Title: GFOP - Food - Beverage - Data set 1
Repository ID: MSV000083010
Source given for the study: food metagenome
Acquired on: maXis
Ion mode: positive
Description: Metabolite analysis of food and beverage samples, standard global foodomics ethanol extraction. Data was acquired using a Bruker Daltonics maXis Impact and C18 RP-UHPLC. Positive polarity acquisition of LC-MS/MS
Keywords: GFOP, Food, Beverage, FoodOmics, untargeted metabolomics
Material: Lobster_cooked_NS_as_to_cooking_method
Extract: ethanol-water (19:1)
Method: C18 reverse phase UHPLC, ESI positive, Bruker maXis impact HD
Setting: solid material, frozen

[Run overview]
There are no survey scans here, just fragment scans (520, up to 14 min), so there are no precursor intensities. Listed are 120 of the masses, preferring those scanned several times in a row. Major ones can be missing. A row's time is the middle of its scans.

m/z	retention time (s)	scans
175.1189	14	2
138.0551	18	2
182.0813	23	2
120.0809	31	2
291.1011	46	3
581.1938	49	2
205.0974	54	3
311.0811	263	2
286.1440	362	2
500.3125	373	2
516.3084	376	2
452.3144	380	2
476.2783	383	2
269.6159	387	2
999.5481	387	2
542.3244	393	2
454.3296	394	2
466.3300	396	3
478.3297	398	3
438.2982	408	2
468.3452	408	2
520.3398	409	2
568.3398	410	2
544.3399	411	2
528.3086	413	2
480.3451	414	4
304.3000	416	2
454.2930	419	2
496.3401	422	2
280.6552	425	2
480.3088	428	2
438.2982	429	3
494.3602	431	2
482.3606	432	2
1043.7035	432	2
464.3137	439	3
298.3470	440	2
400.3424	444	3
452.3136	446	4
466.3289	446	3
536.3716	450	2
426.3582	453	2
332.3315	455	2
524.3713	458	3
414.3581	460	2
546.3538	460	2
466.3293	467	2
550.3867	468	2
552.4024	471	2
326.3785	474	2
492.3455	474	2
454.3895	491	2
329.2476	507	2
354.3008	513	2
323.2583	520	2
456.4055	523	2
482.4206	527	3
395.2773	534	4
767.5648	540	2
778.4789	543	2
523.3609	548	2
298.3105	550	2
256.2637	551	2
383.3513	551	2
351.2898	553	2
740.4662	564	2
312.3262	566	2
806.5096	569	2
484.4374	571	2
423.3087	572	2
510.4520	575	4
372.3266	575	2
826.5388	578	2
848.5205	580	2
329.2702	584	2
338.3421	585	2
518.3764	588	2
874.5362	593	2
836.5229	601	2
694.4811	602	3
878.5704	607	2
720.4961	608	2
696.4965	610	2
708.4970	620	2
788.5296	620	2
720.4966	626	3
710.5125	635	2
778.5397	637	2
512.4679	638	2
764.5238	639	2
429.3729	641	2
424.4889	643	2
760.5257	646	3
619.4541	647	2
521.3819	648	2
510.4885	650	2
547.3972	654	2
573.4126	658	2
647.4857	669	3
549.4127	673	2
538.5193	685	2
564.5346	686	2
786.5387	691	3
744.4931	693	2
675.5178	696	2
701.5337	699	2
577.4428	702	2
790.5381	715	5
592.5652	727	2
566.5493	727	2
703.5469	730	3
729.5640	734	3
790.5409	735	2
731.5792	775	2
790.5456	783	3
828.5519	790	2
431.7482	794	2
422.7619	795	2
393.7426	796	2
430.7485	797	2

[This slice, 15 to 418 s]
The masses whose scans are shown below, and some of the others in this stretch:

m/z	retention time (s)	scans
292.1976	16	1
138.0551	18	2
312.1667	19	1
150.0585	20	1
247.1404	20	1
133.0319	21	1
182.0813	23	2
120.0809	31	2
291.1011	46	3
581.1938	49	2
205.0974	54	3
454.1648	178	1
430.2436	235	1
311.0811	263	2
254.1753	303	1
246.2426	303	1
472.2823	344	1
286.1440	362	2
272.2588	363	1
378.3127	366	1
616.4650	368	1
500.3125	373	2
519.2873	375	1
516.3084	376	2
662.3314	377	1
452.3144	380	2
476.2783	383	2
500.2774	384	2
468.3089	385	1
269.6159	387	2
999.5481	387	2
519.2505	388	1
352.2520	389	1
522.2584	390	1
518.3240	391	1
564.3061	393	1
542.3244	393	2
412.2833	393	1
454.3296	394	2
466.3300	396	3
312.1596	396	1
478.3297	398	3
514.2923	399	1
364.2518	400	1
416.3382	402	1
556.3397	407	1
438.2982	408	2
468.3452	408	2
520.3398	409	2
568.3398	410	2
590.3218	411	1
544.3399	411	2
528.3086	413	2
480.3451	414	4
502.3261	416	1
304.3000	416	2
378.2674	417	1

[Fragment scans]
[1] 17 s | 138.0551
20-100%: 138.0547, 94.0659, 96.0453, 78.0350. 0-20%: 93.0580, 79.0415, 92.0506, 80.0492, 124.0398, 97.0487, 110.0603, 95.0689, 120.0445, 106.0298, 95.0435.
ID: Composition C7H8NO2+; not identified further.
Peak formulas, by exact mass:
  138.0547 C7H8NO2+ (precursor)
  124.0398 C6H6NO2+
  110.0603 C6H8NO+
  96.0453 C5H6NO+
  94.0659 C6H8N+
  93.0580 C6H7N+•
  92.0506 C6H6N+
  80.0492 C5H6N+
  79.0415 C5H5N+•
  78.0350 C5H4N+

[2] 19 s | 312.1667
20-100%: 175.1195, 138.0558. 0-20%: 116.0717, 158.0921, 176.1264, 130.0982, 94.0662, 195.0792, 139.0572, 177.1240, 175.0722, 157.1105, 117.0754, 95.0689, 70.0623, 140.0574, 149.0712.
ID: By mass alone: 158.0921 C6H12N3O2+, 130.0982 C5H12N3O+. Tentative formulas, best first: C13H22N5O4+, score 0.34. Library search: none.

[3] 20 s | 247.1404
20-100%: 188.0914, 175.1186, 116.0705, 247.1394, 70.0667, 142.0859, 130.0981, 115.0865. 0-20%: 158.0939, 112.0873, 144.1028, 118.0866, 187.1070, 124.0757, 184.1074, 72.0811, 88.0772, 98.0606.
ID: Ion C9H19N4O4+, likely [M+H]+ of C9H18N4O4; structure open. Likely class: Carboxylic acids and derivatives.
Peak formulas, by exact mass:
  247.1394 C9H19N4O4+ (precursor)
  188.0914 C8H14NO4+
  175.1186 C6H15N4O2+
  144.1028 C7H14NO2+
  142.0859 C7H12NO2+
  130.0981 C5H12N3O+
  124.0757 C7H10NO+
  118.0866 C5H12NO2+
  116.0705 C5H10NO2+
  115.0865 C5H11N2O+
  112.0873 C5H10N3+
  98.0606 C5H8NO+
  72.0811 C4H10N+
Chance of each structure for C9H18N4O4 [M+H]+:
  Octopine, CC(NC(CCCNC(=N)N)C(=O)O)C(=O)O 12%
  CC(O)C(=O)NC(CCCNC(=N)N)C(=O)O (in silico) 8%
  not listed 80%

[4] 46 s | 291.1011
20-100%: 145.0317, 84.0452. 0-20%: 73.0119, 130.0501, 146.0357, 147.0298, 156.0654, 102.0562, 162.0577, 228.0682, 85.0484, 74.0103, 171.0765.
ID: C11H18N2O5S, seen as [M+H]+. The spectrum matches Glutamyl-S-allylcysteine, S(CC=C)CC(NC(=O)CCC(N)C(=O)O)C(=O)O (MSI level 2).
Peak formulas, by exact mass:
  162.0577 C6H12NO2S+ (*NC(CSCC=C)C(=O)O)
  156.0654 C7H10NO3+
  145.0317 C6H9O2S+ (*C(CSCC=C)C(=O)O)
  130.0501 C5H8NO3+ (*C(=O)CCC(N)C(=O)O)
  84.0452 C4H6NO+

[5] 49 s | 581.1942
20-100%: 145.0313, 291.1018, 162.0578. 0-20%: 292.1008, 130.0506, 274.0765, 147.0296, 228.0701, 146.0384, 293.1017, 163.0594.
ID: Comes out with scan 4, and together they fit one molecule, C11H18N2O5S, as [M+H]+ there and [2M+H]+ here. So this ion is probably C22H37N4O10S2+.
Peak formulas, by exact mass:
  292.1008 C15H18NO3S+
  274.0765 C7H16NO10+
  228.0701 C10H14NO3S+
  162.0578 C6H12NO2S+
  146.0384 C4H8N3OS+
  145.0313 C6H9O2S+
  130.0506 C5H8NO3+

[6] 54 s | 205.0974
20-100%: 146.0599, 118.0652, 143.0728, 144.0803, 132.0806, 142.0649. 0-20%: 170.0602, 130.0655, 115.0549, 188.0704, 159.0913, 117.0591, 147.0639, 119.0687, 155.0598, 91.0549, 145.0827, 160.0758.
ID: Putatively Tryptophan (C11H12N2O2, [M+H]+): NC(Cc1c[nH]c2ccccc12)C(=O)O.
Peak formulas, by exact mass:
  188.0704 C11H10NO2+
  170.0602 C11H8NO+
  159.0913 C10H11N2+ tryptophan immonium
  146.0599 C9H8NO+
  144.0803 C10H10N+
  143.0728 C10H9N+•
  142.0649 C10H8N+
  132.0806 C9H10N+ (*Cc1c[nH]c2ccccc12)
  130.0655 C9H8N+ indolylmethyl (quinolinium)
  118.0652 C8H8N+ (*c1c[nH]c2ccccc12)
  115.0549 C9H7+
  91.0549 C7H7+

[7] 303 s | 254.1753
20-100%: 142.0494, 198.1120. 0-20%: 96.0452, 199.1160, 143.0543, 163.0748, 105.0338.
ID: Best ion formula, uncertain: C14H24NO3+.
Peak formulas, by exact mass:
  198.1120 C10H16NO3+
  142.0494 C6H8NO3+
  105.0338 C7H5O+
  96.0452 C5H6NO+

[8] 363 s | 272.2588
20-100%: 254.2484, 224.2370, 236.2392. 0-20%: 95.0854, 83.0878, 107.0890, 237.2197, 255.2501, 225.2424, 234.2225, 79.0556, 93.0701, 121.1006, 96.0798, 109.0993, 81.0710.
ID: Ion C16H34NO2+, likely [M+H]+ of C16H33NO2; structure open.
Peak formulas, by exact mass:
  254.2484 C16H32NO+
  224.2370 C15H30N+
  121.1006 C9H13+
  95.0854 C7H11+
  93.0701 C7H9+

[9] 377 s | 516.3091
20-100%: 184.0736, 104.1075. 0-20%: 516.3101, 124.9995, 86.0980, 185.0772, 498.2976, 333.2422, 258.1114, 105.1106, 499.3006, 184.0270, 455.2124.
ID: lysophosphatidylcholine; LPC 18:4; C26H46NO7P; [M+H]+.
Peak formulas, by exact mass:
  516.3101 C26H47NO7P+ (precursor)
  124.9995 C2H6O4P+
  104.1075 C5H14NO+

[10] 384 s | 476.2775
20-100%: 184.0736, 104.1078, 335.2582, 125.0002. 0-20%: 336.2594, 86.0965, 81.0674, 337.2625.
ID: Composition C23H43NO7P+; not identified further.
Peak formulas, by exact mass:
  335.2582 C21H35O3+
  125.0002 C2H6O4P+
  104.1078 C5H14NO+
  86.0965 C5H12N+

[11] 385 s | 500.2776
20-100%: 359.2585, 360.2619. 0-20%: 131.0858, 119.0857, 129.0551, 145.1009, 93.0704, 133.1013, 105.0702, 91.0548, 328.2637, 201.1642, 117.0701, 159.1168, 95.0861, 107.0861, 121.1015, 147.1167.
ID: Fragments are those of a lysophosphatidylethanolamine. Mass fits LPE 20:5, C25H42NO7P, as [M+H]+.
Peak formulas, by exact mass:
  359.2585 C23H35O3+
  328.2637 C22H34NO+
  201.1642 C15H21+
  159.1168 C12H15+
  147.1167 C11H15+
  145.1009 C11H13+
  133.1013 C10H13+
  131.0858 C10H11+
  129.0551 C6H9O3+
  121.1015 C9H13+
  119.0857 C9H11+
  117.0701 C9H9+
  107.0861 C8H11+
  105.0702 C8H9+
  95.0861 C7H11+
  93.0704 C7H9+
  91.0548 C7H7+

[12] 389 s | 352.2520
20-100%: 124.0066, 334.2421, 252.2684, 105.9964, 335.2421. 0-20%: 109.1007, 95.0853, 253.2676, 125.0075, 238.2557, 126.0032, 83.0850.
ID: Ion C17H38NO4S+, likely [M+H]+ of C17H37NO4S; structure open.
Peak formulas, by exact mass:
  334.2421 C17H36NO3S+
  252.2684 C17H34N+
  124.0066 C2H6NO3S+
  109.1007 C8H13+
  105.9964 C2H4NO2S+
  95.0853 C7H11+
  83.0850 C6H11+

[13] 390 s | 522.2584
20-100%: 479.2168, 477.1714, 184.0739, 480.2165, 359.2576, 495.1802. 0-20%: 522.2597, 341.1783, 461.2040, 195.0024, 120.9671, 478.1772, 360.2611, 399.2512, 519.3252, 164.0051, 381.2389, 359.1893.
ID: Composition C25H42NNaO7P+; not identified further.
Peak formulas, by exact mass:
  522.2597 C25H42NNaO7P+ (precursor)
  479.2168 C23H37NaO7P+
  195.0024 C3H9NaO6P+

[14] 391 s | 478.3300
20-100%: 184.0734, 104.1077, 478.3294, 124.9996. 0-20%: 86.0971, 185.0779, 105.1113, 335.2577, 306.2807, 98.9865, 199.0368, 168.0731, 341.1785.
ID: Composition C24H49NO6P+; not identified further.
Peak formulas, by exact mass:
  478.3294 C24H49NO6P+ (precursor)
  124.9996 C2H6O4P+
  104.1077 C5H14NO+
  86.0971 C5H12N+

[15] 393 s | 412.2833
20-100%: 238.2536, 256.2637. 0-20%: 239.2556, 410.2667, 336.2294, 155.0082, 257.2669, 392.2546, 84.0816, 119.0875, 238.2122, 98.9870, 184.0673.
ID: Tentative formulas, best first: C19H43NO6P+, score 0.41. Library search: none.

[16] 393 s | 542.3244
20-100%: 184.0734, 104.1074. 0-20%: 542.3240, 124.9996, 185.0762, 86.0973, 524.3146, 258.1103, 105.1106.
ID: LPC 20:5, C28H48NO7P, [M+H]+; lysophosphatidylcholine by its class-specific fragments.
Peak formulas, by exact mass:
  542.3240 C28H49NO7P+ (precursor)
  124.9996 C2H6O4P+
  104.1074 C5H14NO+
  86.0973 C5H12N+

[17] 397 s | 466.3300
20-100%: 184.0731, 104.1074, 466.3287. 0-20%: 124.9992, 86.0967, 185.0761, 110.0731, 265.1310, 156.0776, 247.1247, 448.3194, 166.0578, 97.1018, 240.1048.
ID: Ion C23H49NO6P+, likely [M+H]+ of C23H48NO6P; structure open.
Peak formulas, by exact mass:
  466.3287 C23H49NO6P+ (precursor)
  124.9992 C2H6O4P+
  104.1074 C5H14NO+
  86.0967 C5H12N+

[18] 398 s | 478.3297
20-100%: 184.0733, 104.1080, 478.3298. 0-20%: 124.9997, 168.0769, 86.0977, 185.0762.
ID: Composition C24H49NO6P+; not identified further.
Peak formulas, by exact mass:
  478.3298 C24H49NO6P+ (precursor)
  124.9997 C2H6O4P+
  104.1080 C5H14NO+

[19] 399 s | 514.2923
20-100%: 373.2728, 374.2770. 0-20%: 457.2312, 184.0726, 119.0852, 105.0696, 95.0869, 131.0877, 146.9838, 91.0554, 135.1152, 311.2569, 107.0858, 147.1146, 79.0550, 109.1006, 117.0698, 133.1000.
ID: Composition C26H45NO7P+; not identified further.

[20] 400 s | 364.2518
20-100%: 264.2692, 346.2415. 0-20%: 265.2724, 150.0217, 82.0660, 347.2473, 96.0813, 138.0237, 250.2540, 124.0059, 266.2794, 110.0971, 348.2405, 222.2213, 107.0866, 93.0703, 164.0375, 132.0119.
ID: Ion C18H38NO4S+, likely [M+H]+ of C18H37NO4S; structure open.
Peak formulas, by exact mass:
  346.2415 C18H36NO3S+
  264.2692 C18H34N+
  150.0217 C4H8NO3S+
  96.0813 C6H10N+
  82.0660 C5H8N+
Chance of each structure for C18H37NO4S [M+H]+:
  CCCCCCCCCCCCCC=CC(O)C(N)CS(=O)(=O)O (in silico) 20%
  not listed 80%

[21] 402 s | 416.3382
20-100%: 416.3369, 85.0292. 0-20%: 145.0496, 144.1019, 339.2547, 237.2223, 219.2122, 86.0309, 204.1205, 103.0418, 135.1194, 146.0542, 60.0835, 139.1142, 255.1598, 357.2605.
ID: Fragments are those of a acylcarnitine. Mass fits CAR 16:0;O, C23H45NO5, as [M+H]+.
Peak formulas, by exact mass:
  416.3369 C23H46NO5+ (precursor)
  339.2547 C20H35O4+
  237.2223 C16H29O+
  145.0496 C6H9O4+
  144.1019 C7H14NO2+
  85.0292 C4H5O2+

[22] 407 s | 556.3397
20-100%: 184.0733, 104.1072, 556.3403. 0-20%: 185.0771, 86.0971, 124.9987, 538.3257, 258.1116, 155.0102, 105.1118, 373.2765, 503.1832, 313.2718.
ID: Level 3: LPC 21:5 | C29H50NO7P | [M+H]+.
Peak formulas, by exact mass:
  556.3403 C29H51NO7P+ (precursor)
  104.1072 C5H14NO+
  86.0971 C5H12N+

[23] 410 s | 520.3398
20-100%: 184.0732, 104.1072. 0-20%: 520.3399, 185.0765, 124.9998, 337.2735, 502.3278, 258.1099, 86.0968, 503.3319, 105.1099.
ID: Level 3: LPC 18:2 | C26H50NO7P | [M+H]+.
Peak formulas, by exact mass:
  520.3399 C26H51NO7P+ (precursor)
  124.9998 C2H6O4P+
  104.1072 C5H14NO+

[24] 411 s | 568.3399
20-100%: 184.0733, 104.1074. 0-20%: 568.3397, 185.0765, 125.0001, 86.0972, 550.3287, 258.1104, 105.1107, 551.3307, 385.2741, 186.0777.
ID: Lipid: LPC 22:6 (C30H50NO7P, [M+H]+).
Peak formulas, by exact mass:
  568.3397 C30H51NO7P+ (precursor)
  125.0001 C2H6O4P+
  104.1074 C5H14NO+

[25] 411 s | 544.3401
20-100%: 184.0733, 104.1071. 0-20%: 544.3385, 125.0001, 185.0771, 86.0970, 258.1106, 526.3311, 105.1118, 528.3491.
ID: LPC 20:4, C28H50NO7P, [M+H]+; lysophosphatidylcholine by its class-specific fragments.
Peak formulas, by exact mass:
  544.3385 C28H51NO7P+ (precursor)
  125.0001 C2H6O4P+
  104.1071 C5H14NO+

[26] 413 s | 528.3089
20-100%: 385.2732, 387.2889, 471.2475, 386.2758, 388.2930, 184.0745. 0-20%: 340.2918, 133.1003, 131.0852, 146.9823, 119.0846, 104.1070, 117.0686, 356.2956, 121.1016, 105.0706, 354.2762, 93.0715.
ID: Composition C27H47NO7P+; not identified further.
Peak formulas, by exact mass:
  387.2889 C25H39O3+
  356.2956 C24H38NO+
  354.2762 C17H41NO4P+
  131.0852 C10H11+
  121.1016 C9H13+
  105.0706 C8H9+
  104.1070 C5H14NO+

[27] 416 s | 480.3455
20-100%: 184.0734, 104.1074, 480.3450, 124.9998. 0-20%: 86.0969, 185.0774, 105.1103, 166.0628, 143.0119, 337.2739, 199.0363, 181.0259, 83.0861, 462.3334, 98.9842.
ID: Composition C24H51NO6P+; not identified further. Likely class: Glycerophospholipids.
Peak formulas, by exact mass:
  480.3450 C24H51NO6P+ (precursor)
  124.9998 C2H6O4P+
  104.1074 C5H14NO+
  86.0969 C5H12N+

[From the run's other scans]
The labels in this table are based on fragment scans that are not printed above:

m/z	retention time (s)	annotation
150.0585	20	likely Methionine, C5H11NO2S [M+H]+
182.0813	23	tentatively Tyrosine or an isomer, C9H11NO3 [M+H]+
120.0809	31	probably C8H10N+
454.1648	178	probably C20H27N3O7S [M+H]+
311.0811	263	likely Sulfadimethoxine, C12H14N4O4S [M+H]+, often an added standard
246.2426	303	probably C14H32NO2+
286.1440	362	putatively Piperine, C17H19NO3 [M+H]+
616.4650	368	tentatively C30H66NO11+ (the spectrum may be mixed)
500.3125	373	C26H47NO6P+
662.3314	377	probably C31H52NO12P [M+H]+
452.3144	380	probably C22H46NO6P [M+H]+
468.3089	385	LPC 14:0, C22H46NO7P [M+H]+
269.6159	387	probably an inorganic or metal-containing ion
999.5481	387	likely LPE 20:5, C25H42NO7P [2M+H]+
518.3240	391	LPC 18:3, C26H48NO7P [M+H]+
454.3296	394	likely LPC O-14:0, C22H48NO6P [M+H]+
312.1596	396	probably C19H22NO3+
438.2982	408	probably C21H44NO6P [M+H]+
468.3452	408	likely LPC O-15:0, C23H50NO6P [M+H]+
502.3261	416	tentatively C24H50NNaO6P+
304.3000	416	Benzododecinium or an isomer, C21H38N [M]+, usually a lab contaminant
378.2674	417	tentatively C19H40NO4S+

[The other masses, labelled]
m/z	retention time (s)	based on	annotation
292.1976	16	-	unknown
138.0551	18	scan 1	C7H8NO2+
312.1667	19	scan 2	unknown
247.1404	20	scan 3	probably C9H18N4O4 [M+H]+
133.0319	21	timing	probably [M+H-NH3]+ of the molecule that gives 150.0585 (likely Methionine)
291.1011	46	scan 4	putatively Glutamyl-S-allylcysteine, C11H18N2O5S [M+H]+
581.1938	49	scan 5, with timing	probably [2M+H]+ of the molecule that gives 291.1011 (putatively Glutamyl-S-allylcysteine)
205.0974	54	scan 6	putatively Tryptophan, C11H12N2O2 [M+H]+
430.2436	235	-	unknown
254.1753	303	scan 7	tentatively C14H24NO3+
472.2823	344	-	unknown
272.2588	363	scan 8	probably C16H33NO2 [M+H]+
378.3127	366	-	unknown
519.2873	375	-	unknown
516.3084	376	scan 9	LPC 18:4, C26H46NO7P [M+H]+
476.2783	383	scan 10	C23H43NO7P+
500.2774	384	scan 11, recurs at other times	LPE 20:5, C25H42NO7P [M+H]+ (perhaps background, or a peak's tail)
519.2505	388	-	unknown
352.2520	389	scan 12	probably C17H37NO4S [M+H]+
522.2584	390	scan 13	C25H42NNaO7P+
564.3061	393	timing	probably [M+Na]+ of the molecule that gives 542.3244 (LPC 20:5)
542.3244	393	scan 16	LPC 20:5, C28H48NO7P [M+H]+
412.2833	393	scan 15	unknown
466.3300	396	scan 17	probably C23H48NO6P [M+H]+
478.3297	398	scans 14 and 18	C24H49NO6P+
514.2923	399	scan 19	probably C26H45NO7P+
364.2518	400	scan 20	probably C18H37NO4S [M+H]+
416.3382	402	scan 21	CAR 16:0;O, C23H45NO5 [M+H]+
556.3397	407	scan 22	LPC 21:5, C29H50NO7P [M+H]+
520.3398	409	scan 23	LPC 18:2, C26H50NO7P [M+H]+
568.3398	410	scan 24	LPC 22:6, C30H50NO7P [M+H]+
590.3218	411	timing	probably [M+Na]+ of the molecule that gives 568.3398 (LPC 22:6)
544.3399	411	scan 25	LPC 20:4, C28H50NO7P [M+H]+
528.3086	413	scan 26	C27H47NO7P+
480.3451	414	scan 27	C24H51NO6P+

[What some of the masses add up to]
- At 20 s, 2 masses probably come from one molecule, likely Methionine (C5H11NO2S): 150.0585 [M+H]+ and 133.0319 [M+H-NH3]+.
- At 46 s, 2 masses probably come from one molecule, putatively Glutamyl-S-allylcysteine (C11H18N2O5S): 291.1011 [M+H]+ and 581.1938 [2M+H]+.
- At 393 s, 2 masses probably come from one molecule, LPC 20:5 (C28H48NO7P): 542.3244 [M+H]+ and 564.3061 [M+Na]+.
- At 410 s, 2 masses probably come from one molecule, LPC 22:6 (C30H50NO7P): 568.3398 [M+H]+ and 590.3218 [M+Na]+.